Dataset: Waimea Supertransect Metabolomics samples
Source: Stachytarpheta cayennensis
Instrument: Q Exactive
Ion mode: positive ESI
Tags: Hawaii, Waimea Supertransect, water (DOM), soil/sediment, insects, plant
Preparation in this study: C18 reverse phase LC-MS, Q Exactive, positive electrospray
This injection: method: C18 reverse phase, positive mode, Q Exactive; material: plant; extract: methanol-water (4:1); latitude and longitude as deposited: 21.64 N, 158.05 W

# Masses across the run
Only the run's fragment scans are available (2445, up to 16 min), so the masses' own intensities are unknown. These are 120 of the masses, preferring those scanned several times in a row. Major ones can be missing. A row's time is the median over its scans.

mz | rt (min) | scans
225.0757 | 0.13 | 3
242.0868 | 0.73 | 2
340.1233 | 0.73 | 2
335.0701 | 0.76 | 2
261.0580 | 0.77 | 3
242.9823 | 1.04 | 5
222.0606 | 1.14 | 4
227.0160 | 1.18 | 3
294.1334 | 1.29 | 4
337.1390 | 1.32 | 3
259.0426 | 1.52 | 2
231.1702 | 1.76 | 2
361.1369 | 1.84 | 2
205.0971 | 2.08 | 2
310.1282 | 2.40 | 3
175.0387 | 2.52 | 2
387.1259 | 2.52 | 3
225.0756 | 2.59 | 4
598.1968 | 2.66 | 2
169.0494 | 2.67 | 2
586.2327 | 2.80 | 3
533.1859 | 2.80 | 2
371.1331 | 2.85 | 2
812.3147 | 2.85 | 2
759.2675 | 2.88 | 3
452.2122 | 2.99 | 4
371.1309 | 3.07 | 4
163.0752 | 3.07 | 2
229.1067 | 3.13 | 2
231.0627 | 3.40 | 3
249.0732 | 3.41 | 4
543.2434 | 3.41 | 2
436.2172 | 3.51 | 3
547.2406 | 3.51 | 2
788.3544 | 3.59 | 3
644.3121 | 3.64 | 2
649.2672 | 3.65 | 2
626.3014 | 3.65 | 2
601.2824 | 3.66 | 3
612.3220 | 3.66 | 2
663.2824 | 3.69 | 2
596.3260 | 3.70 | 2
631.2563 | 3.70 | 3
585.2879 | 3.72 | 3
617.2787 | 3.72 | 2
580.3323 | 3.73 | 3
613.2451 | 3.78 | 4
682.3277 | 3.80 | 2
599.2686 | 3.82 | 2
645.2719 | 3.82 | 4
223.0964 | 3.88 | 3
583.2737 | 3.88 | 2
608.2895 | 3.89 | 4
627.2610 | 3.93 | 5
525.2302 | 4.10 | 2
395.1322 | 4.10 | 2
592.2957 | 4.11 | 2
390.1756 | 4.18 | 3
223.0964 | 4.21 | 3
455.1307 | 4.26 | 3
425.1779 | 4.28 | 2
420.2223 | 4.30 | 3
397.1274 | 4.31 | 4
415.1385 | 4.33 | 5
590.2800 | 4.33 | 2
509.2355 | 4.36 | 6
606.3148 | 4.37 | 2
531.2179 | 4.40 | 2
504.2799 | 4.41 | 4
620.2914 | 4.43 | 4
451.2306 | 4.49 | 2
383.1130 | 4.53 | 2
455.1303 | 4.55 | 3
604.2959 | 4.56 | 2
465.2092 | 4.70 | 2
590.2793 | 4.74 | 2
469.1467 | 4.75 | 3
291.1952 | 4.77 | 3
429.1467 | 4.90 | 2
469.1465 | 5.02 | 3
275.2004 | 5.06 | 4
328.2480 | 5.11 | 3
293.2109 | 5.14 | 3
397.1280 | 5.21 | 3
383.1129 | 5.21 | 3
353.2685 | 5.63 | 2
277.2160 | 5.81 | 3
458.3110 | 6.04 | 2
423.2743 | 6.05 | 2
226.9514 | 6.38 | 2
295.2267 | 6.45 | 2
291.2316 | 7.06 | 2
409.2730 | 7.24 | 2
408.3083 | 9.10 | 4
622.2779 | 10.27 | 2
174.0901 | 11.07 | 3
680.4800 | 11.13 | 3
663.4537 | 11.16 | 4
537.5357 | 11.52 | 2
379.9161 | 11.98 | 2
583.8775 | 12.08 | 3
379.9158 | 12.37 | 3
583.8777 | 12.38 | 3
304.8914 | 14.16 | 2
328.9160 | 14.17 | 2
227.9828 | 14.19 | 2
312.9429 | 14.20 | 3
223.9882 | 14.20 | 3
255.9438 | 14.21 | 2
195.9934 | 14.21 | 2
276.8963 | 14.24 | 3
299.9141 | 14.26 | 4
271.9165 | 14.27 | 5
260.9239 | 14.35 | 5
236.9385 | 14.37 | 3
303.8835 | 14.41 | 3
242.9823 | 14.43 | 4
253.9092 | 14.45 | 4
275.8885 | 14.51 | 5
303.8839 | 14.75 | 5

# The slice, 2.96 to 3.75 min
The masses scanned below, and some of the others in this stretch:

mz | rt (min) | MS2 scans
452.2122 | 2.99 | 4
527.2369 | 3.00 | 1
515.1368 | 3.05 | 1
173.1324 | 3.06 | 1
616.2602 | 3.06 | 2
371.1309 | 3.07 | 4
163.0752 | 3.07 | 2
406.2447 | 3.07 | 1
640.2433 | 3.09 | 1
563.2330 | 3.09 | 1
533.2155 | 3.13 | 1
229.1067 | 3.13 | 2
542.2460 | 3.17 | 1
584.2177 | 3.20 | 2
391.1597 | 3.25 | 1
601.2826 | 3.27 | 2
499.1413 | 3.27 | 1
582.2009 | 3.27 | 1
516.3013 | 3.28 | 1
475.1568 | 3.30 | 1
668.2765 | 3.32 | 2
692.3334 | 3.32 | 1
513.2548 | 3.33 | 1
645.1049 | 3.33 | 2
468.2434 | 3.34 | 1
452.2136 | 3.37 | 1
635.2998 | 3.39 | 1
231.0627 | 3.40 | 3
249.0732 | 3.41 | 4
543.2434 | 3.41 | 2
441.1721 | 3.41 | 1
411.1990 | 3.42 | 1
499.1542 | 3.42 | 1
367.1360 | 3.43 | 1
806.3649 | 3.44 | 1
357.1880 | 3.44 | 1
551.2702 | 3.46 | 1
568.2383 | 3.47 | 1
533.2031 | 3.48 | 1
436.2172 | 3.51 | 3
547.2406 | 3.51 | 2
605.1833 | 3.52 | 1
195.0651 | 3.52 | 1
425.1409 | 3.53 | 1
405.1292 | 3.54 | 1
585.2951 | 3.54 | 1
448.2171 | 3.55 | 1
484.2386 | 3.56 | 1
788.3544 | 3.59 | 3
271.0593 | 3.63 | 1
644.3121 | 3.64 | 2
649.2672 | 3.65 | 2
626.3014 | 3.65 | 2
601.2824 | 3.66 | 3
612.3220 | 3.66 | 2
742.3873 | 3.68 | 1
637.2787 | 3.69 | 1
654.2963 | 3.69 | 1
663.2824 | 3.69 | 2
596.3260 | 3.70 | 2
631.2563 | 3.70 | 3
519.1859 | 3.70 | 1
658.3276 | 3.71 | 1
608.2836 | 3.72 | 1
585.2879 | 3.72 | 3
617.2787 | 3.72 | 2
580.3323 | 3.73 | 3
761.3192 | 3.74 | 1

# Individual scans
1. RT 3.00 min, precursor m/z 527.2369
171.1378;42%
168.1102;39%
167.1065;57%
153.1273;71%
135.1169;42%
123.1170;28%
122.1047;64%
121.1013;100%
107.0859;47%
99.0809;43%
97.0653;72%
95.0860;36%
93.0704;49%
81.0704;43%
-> Small ions: 171.1378 C10H19O2+, 153.1273 C10H17O+, 135.1169 C10H15+, 123.1170 C9H15+, 121.1013 C9H13+, 107.0859 C8H11+, 99.0809 C6H11O+, 97.0653 C6H9O+, 95.0860 C7H11+, 93.0704 C7H9+, 81.0704 C6H9+.

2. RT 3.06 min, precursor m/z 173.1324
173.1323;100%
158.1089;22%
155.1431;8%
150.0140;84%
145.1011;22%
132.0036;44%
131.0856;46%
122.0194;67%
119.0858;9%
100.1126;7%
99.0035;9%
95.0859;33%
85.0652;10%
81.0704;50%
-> Composition C13H17+; not identified further. This scan alone may not settle the call.

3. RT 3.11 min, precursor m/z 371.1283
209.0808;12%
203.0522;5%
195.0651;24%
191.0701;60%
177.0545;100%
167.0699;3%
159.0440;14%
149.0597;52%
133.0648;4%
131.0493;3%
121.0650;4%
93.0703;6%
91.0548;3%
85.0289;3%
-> Ranked ion formulas (unconfirmed): C24H19O4+, score 0.51; C21H20FO5+, score 0.25. Assuming C24H19O4+: fragments: 195.0651 C10H11O4+, 191.0701 C11H11O3+, 177.0545 C10H9O3+, 159.0440 C10H7O2+, 149.0597 C9H9O2+, 133.0648 C9H9O+, 121.0650 C8H9O+, 93.0703 C7H9+.

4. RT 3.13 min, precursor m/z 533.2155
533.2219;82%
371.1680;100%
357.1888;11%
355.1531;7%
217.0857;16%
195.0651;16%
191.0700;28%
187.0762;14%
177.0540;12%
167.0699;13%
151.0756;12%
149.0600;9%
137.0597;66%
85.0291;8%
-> Small ions: 151.0756 C9H11O2+, 85.0291 C4H5O2+.

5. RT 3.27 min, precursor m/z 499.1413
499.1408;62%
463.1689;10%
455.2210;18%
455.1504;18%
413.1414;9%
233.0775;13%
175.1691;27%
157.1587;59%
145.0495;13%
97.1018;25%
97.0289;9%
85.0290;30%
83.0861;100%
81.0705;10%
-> Ion C20H28NaO13+, likely [M+Na]+ of C20H28O13; structure open. This scan alone may not settle the call. Estimated probability 0.74.
Peak formulas, by exact mass: m/z 81.0705 C6H9+; m/z 83.0861 C6H11+; m/z 85.0290 C4H5O2+; m/z 97.0289 C5H5O2+; m/z 97.1018 C7H13+; m/z 145.0495 C6H9O4+; m/z 157.1587 C10H21O+; m/z 175.1691 C10H23O2+; m/z 413.1414 C17H26NaO10+; m/z 499.1408 precursor

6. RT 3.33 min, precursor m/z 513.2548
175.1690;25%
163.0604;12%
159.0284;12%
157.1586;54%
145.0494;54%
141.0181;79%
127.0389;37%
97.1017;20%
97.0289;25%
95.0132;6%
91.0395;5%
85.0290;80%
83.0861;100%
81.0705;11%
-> Tentative composition C22H41O13+. Estimated probability 0.77.
Peak formulas, by exact mass: m/z 81.0705 C6H9+; m/z 83.0861 C6H11+; m/z 85.0290 C4H5O2+; m/z 91.0395 C3H7O3+; m/z 95.0132 C5H3O2+; m/z 97.0289 C5H5O2+; m/z 97.1017 C7H13+; m/z 127.0389 C6H7O3+; m/z 141.0181 C6H5O4+; m/z 145.0494 C6H9O4+; m/z 157.1586 C10H21O+; m/z 159.0284 C6H7O5+; m/z 163.0604 C6H11O5+; m/z 175.1690 C10H23O2+

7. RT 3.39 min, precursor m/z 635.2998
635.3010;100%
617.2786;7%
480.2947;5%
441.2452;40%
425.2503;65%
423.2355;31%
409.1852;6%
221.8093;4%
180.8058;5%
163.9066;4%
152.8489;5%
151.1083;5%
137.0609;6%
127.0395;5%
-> Small ions: 151.1083 C5H15N2O3+, 127.0395 C6H7O3+.

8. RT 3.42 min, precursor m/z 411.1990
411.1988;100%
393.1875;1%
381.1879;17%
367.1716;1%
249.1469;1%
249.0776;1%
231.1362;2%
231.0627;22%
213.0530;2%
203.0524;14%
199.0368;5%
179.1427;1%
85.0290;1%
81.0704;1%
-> Ion C19H32NaO8+, likely [M+Na]+ of C19H32O8; structure open. Estimated probability 0.97.
Peak formulas, by exact mass: m/z 81.0704 C6H9+; m/z 85.0290 C4H5O2+; m/z 179.1427 C12H19O+; m/z 203.0524 C6H12NaO6+; m/z 231.1362 C13H20NaO2+; m/z 249.1469 C13H22NaO3+; m/z 381.1879 C18H30NaO7+; m/z 411.1988 precursor

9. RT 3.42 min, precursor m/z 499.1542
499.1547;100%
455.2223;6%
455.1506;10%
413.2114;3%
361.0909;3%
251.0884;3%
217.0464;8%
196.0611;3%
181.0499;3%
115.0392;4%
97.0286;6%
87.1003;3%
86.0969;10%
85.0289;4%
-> Small ions: 115.0392 C5H7O3+, 97.0286 C5H5O2+, 86.0969 C5H12N+, 85.0289 C4H5O2+.

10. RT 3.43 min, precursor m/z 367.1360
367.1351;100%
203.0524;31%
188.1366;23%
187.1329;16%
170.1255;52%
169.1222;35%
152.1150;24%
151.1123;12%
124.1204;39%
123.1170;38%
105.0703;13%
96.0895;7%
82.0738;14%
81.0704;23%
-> Composition C16H24NaO8+; not identified further. Estimated probability 1.00.
Peak formulas, by exact mass: m/z 81.0704 C6H9+; m/z 105.0703 C8H9+; m/z 123.1170 C9H15+; m/z 151.1123 C10H15O+; m/z 169.1222 C10H17O2+; m/z 187.1329 C10H19O3+; m/z 203.0524 C6H12NaO6+; m/z 367.1351 precursor

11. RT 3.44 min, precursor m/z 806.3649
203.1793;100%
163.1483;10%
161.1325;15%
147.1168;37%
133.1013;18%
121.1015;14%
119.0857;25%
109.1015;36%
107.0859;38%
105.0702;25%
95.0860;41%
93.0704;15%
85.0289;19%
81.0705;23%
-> Small ions: 163.1483 C12H19+, 161.1325 C12H17+, 147.1168 C11H15+, 133.1013 C10H13+, 121.1015 C9H13+, 119.0857 C9H11+, 109.1015 C8H13+, 107.0859 C8H11+, 105.0702 C8H9+, 95.0860 C7H11+, 93.0704 C7H9+, 85.0289 C4H5O2+, 81.0705 C6H9+.

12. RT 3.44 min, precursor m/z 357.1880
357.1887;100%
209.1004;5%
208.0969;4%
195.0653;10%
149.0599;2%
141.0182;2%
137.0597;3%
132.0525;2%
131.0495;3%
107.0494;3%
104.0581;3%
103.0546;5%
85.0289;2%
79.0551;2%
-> Tentative composition C16H30NaO7+. Another ion of the same compound would help confirm this. Estimated probability 0.57.
Peak formulas, by exact mass: m/z 79.0551 C6H7+; m/z 85.0289 C4H5O2+; m/z 103.0546 C8H7+; m/z 107.0494 C7H7O+; m/z 131.0495 C9H7O+; m/z 137.0597 C8H9O2+; m/z 141.0182 C6H5O4+; m/z 149.0599 C9H9O2+; m/z 195.0653 C10H11O4+; m/z 357.1887 precursor

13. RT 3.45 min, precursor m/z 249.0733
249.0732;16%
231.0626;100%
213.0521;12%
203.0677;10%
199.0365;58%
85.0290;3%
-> Tentatively Genipin, COC(=O)C1=COC(O)C2C(CO)=CCC12 (C11H14O5, [M+Na]+). Estimated probability 0.58. Class: Prenol lipids.
Peak formulas, by exact mass: m/z 203.0677 C10H12NaO3+; m/z 231.0626 C11H12NaO4+; m/z 249.0732 precursor
Possible structures for C11H14O5 [M+Na]+ (probability): Genipin, COC(=O)C1=COC(O)C2C(CO)=CCC12 58%; COC(=O)C1=C2CCC(C)=C2C(O)OC1O 7%; other 35%

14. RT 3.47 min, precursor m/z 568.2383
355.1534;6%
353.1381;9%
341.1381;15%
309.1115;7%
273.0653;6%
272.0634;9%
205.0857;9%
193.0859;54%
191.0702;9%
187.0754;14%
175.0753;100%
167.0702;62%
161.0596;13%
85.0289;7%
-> Tentatively COc1cc(C2Oc3c(OC)cc(C=CCO)cc3C2COC2OC(CO)C(O)C(O)C2O)cc(OC)c1O or a related isomer (C27H34O12, [M+NH4]+). Estimated probability 0.52. Class: 2-arylbenzofuran flavonoids.
Peak formulas, by exact mass: m/z 85.0289 C4H5O2+; m/z 161.0596 C10H9O2+; m/z 167.0702 C9H11O3+; m/z 175.0753 C11H11O2+; m/z 187.0754 C12H11O2+; m/z 191.0702 C11H11O3+; m/z 193.0859 C11H13O3+; m/z 205.0857 C12H13O3+; m/z 309.1115 C19H17O4+; m/z 341.1381 C20H21O5+; m/z 355.1534 C21H23O5+

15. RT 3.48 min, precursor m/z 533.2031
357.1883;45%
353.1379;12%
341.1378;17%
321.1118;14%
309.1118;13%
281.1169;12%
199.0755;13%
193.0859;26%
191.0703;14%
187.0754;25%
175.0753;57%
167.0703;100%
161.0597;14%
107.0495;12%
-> Comes out with scan 14, and together they fit one molecule, C27H34O12, as [M+NH4]+ there and [M+H-H2O]+ here. Tentatively COc1cc(C2Oc3c(OC)cc(C=CCO)cc3C2COC2OC(CO)C(O)C(O)C2O)cc(OC)c1O or a related isomer (C27H34O12, [M+H-H2O]+). Estimated probability 0.51. Class: 2-arylbenzofuran flavonoids.
Peak formulas, by exact mass: m/z 107.0495 C7H7O+; m/z 161.0597 C10H9O2+; m/z 167.0703 C9H11O3+; m/z 175.0753 C11H11O2+; m/z 187.0754 C12H11O2+; m/z 191.0703 C11H11O3+; m/z 193.0859 C11H13O3+; m/z 199.0755 C13H11O2+; m/z 281.1169 C18H17O3+; m/z 309.1118 C19H17O4+; m/z 321.1118 C20H17O4+; m/z 341.1378 C20H21O5+; m/z 353.1379 C21H21O5+

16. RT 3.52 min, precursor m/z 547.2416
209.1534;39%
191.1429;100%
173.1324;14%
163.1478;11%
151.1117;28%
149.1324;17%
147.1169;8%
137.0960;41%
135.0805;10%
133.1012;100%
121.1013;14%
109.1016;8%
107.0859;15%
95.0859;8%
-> Small ions: 173.1324 C13H17+, 163.1478 C12H19+, 151.1117 C10H15O+, 149.1324 C11H17+, 147.1169 C11H15+, 137.0960 C9H13O+, 135.0805 C9H11O+, 133.1012 C10H13+, 121.1013 C9H13+, 109.1016 C8H13+, 107.0859 C8H11+, 95.0859 C7H11+. Ranked ion formulas (unconfirmed): C24H40N2O10P+, score 0.13.

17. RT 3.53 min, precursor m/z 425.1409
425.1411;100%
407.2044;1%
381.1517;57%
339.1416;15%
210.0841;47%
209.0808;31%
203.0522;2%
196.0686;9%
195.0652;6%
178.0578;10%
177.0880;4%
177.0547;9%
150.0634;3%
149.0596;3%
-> Ion C18H26NaO10+, likely [M+Na]+ of C18H26O10; structure open. This scan alone may not settle the call. Estimated probability 0.87.
Peak formulas, by exact mass: m/z 149.0596 C9H9O2+; m/z 177.0547 C10H9O3+; m/z 177.0880 C9H14NaO2+; m/z 195.0652 C10H11O4+; m/z 209.0808 C11H13O4+; m/z 339.1416 C15H24NaO7+; m/z 381.1517 C17H26NaO8+; m/z 425.1411 precursor

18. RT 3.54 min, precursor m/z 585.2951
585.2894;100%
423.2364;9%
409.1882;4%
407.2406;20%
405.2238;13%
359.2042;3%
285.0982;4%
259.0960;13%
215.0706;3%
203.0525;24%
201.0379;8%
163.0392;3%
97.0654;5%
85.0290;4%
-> Small ions: 97.0654 C6H9O+, 85.0290 C4H5O2+.

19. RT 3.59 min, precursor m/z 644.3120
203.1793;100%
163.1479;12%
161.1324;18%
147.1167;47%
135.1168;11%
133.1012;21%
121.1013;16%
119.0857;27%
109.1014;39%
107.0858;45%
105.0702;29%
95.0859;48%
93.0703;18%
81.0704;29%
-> Tentative composition C27H50NO16+. Another ion of the same compound would help confirm this. Estimated probability 0.73.
Peak formulas, by exact mass: m/z 81.0704 C6H9+; m/z 93.0703 C7H9+; m/z 95.0859 C7H11+; m/z 105.0702 C8H9+; m/z 107.0858 C8H11+; m/z 109.1014 C8H13+; m/z 119.0857 C9H11+; m/z 121.1013 C9H13+; m/z 133.1012 C10H13+; m/z 135.1168 C10H15+; m/z 147.1167 C11H15+; m/z 161.1324 C12H17+; m/z 163.1479 C12H19+; m/z 203.1793 C15H23+

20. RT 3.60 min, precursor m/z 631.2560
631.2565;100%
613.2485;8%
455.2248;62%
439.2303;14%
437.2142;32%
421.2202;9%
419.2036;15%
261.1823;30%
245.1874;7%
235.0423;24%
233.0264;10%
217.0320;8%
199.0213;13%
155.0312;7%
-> Ion C27H44NaO15+, likely [M+Na]+ of C27H44O15; structure open. Estimated probability 0.89.
Peak formulas, by exact mass: m/z 155.0312 C5H8NaO4+; m/z 199.0213 C6H8NaO6+; m/z 217.0320 C6H10NaO7+; m/z 233.0264 C6H10NaO8+; m/z 235.0423 C6H12NaO8+; m/z 245.1874 C15H26NaO+; m/z 261.1823 C15H26NaO2+; m/z 419.2036 C21H32NaO7+; m/z 421.2202 C21H34NaO7+; m/z 437.2142 C21H34NaO8+; m/z 439.2303 C21H36NaO8+; m/z 455.2248 C21H36NaO9+; m/z 613.2485 C27H42NaO14+; m/z 631.2565 precursor

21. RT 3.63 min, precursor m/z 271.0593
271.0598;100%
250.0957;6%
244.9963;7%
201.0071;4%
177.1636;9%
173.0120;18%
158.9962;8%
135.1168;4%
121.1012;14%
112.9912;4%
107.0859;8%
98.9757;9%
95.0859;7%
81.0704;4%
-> Small ions: 81.0704 C6H9+.

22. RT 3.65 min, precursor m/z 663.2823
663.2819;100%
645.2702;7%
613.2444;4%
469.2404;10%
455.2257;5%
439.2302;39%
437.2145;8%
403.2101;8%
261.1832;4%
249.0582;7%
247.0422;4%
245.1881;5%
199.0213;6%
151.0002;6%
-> Ranked ion formulas (unconfirmed): C33H44N4NaO7S+, score 0.26.

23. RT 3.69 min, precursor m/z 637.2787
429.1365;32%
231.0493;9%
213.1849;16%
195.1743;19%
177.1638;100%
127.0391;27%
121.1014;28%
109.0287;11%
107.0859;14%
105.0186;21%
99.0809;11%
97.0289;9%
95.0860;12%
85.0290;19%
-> Small ions: 127.0391 C6H7O3+, 121.1014 C9H13+, 109.0287 C6H5O2+, 107.0859 C8H11+, 105.0186 C3H5O4+, 99.0809 C6H11O+, 97.0289 C5H5O2+, 95.0860 C7H11+, 85.0290 C4H5O2+.

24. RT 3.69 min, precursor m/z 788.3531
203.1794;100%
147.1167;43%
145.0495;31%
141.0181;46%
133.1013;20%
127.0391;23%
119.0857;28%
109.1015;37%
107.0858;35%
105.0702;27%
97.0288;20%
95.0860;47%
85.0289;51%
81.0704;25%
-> Small ions: 147.1167 C11H15+, 145.0495 C6H9O4+, 133.1013 C10H13+, 127.0391 C6H7O3+, 119.0857 C9H11+, 109.1015 C8H13+, 107.0858 C8H11+, 105.0702 C8H9+, 97.0288 C5H5O2+, 95.0860 C7H11+, 85.0289 C4H5O2+, 81.0704 C6H9+.

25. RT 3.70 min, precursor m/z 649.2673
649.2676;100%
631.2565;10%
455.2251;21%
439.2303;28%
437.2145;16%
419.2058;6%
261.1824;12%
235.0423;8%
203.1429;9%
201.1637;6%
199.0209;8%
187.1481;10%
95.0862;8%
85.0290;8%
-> Tentative composition C27H46NaO16+. This scan alone may not settle the call. Estimated probability 0.79.
Peak formulas, by exact mass: m/z 85.0290 C4H5O2+; m/z 95.0862 C7H11+; m/z 187.1481 C14H19+; m/z 199.0209 C6H8NaO6+; m/z 201.1637 C15H21+; m/z 203.1429 C14H19O+; m/z 235.0423 C6H12NaO8+; m/z 261.1824 C15H26NaO2+; m/z 419.2058 C21H32NaO7+; m/z 437.2145 C21H34NaO8+; m/z 439.2303 C21H36NaO8+; m/z 455.2251 C21H36NaO9+; m/z 631.2565 C27H44NaO15+; m/z 649.2676 precursor

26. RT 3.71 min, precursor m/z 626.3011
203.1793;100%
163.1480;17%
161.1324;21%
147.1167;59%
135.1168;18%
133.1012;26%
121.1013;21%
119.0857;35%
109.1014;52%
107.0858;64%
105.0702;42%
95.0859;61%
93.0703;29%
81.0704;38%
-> Comes out with scan 20, and the two masses fit one molecule, C27H44O15, as [M+Na]+ there and [M+NH4]+ here. The ion is then C27H48NO15+.
Peak formulas, by exact mass: m/z 81.0704 C6H9+; m/z 93.0703 C7H9+; m/z 95.0859 C7H11+; m/z 105.0702 C8H9+; m/z 107.0858 C8H11+; m/z 109.1014 C8H13+; m/z 119.0857 C9H11+; m/z 121.1013 C9H13+; m/z 133.1012 C10H13+; m/z 135.1168 C10H15+; m/z 147.1167 C11H15+; m/z 161.1324 C12H17+; m/z 163.1480 C12H19+; m/z 203.1793 C15H23+

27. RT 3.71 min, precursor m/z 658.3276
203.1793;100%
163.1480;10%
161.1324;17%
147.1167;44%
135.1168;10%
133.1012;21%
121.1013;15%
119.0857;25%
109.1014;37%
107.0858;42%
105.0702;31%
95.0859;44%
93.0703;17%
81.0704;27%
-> Tentative composition C28H52NO16+. Estimated probability 0.50.
Peak formulas, by exact mass: m/z 81.0704 C6H9+; m/z 93.0703 C7H9+; m/z 95.0859 C7H11+; m/z 105.0702 C8H9+; m/z 107.0858 C8H11+; m/z 109.1014 C8H13+; m/z 119.0857 C9H11+; m/z 121.1013 C9H13+; m/z 133.1012 C10H13+; m/z 135.1168 C10H15+; m/z 147.1167 C11H15+; m/z 161.1324 C12H17+; m/z 163.1480 C12H19+; m/z 203.1793 C15H23+

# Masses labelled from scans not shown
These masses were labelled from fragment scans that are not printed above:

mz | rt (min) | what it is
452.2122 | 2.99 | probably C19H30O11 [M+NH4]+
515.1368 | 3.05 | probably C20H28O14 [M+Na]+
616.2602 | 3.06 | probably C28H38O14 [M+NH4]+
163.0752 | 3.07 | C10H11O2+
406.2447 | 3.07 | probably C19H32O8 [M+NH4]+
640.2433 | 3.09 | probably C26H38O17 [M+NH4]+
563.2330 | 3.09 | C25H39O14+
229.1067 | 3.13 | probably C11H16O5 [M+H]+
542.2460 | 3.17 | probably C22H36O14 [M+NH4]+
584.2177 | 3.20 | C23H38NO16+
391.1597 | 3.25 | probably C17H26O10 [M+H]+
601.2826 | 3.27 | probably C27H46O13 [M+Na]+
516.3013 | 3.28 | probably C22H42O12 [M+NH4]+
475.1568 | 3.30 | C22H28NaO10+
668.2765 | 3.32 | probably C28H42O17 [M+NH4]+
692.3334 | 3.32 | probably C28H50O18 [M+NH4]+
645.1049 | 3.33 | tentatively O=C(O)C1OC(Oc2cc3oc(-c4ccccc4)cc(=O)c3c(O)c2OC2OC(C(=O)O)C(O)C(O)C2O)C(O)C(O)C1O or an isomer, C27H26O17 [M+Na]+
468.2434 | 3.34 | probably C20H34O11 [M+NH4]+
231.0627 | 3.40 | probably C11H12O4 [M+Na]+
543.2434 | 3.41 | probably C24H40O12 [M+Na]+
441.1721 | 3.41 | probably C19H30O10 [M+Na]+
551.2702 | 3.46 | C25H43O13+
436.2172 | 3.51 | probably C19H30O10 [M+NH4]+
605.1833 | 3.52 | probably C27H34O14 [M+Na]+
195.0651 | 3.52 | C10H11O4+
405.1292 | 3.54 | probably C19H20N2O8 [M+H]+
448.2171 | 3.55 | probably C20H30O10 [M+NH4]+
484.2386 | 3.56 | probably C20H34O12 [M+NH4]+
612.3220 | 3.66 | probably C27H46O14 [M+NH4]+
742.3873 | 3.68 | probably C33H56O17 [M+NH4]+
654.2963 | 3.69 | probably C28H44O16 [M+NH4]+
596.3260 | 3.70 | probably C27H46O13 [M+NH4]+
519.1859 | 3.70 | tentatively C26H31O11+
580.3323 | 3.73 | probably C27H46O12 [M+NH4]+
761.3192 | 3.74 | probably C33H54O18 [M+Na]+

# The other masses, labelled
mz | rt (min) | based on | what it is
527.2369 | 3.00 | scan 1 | unassigned
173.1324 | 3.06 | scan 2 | probably C13H17+
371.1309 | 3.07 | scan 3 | unassigned
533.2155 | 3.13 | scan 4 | unassigned
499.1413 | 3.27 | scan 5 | probably C20H28O13 [M+Na]+
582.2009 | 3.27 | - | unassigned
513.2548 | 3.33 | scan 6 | tentatively C22H41O13+
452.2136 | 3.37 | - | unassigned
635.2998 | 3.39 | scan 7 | unassigned
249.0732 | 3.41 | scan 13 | tentatively Genipin, C11H14O5 [M+Na]+
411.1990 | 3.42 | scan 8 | probably C19H32O8 [M+Na]+
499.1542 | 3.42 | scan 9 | unassigned
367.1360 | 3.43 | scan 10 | C16H24NaO8+
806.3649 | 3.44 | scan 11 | unassigned
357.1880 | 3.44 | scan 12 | tentatively C16H30NaO7+
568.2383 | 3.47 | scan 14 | tentatively COc1cc(C2Oc3c(OC)cc(C=CCO)cc3C2COC2OC(CO)C(O)C(O)C2O)cc(OC)c1O or an isomer, C27H34O12 [M+NH4]+
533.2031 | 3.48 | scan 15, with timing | probably [M+H-H2O]+ of the molecule that gives 568.2383 (C27H34O12)
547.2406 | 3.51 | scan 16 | unassigned
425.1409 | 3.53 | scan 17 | probably C18H26O10 [M+Na]+
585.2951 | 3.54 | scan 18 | unassigned
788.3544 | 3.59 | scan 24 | unassigned
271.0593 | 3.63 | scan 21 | unassigned
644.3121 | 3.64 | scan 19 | tentatively C27H50NO16+
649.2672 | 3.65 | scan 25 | tentatively C27H46NaO16+
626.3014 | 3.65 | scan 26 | probably C27H44O15 [M+NH4]+
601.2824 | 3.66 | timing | probably [M+Na]+ of the molecule that gives 596.3260 (C27H46O13)
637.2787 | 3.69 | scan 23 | unassigned
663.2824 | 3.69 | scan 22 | unassigned
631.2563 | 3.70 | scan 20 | probably C27H44O15 [M+Na]+
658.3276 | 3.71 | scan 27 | tentatively C28H52NO16+
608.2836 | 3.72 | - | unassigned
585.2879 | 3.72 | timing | probably [M+Na]+ of the molecule that gives 580.3323 (C27H46O12)
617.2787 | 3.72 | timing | probably [M+Na]+ of the molecule that gives 612.3220 (C27H46O14)

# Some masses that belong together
- At 3.47 min, 2 masses probably come from one molecule, tentatively COc1cc(C2Oc3c(OC)cc(C=CCO)cc3C2COC2OC(CO)C(O)C(O)C2O)cc(OC)c1O or an isomer (C27H34O12): 568.2383 [M+NH4]+ and 533.2031 [M+H-H2O]+.
- At 3.66 min, 2 masses probably come from one molecule, C27H46O14: 612.3220 [M+NH4]+ and 617.2787 [M+Na]+.
- At 3.70 min, 2 masses probably come from one molecule, C27H46O13: 596.3260 [M+NH4]+ and 601.2824 [M+Na]+.
- At 3.73 min, 2 masses probably come from one molecule, C27H46O12: 580.3323 [M+NH4]+ and 585.2879 [M+Na]+.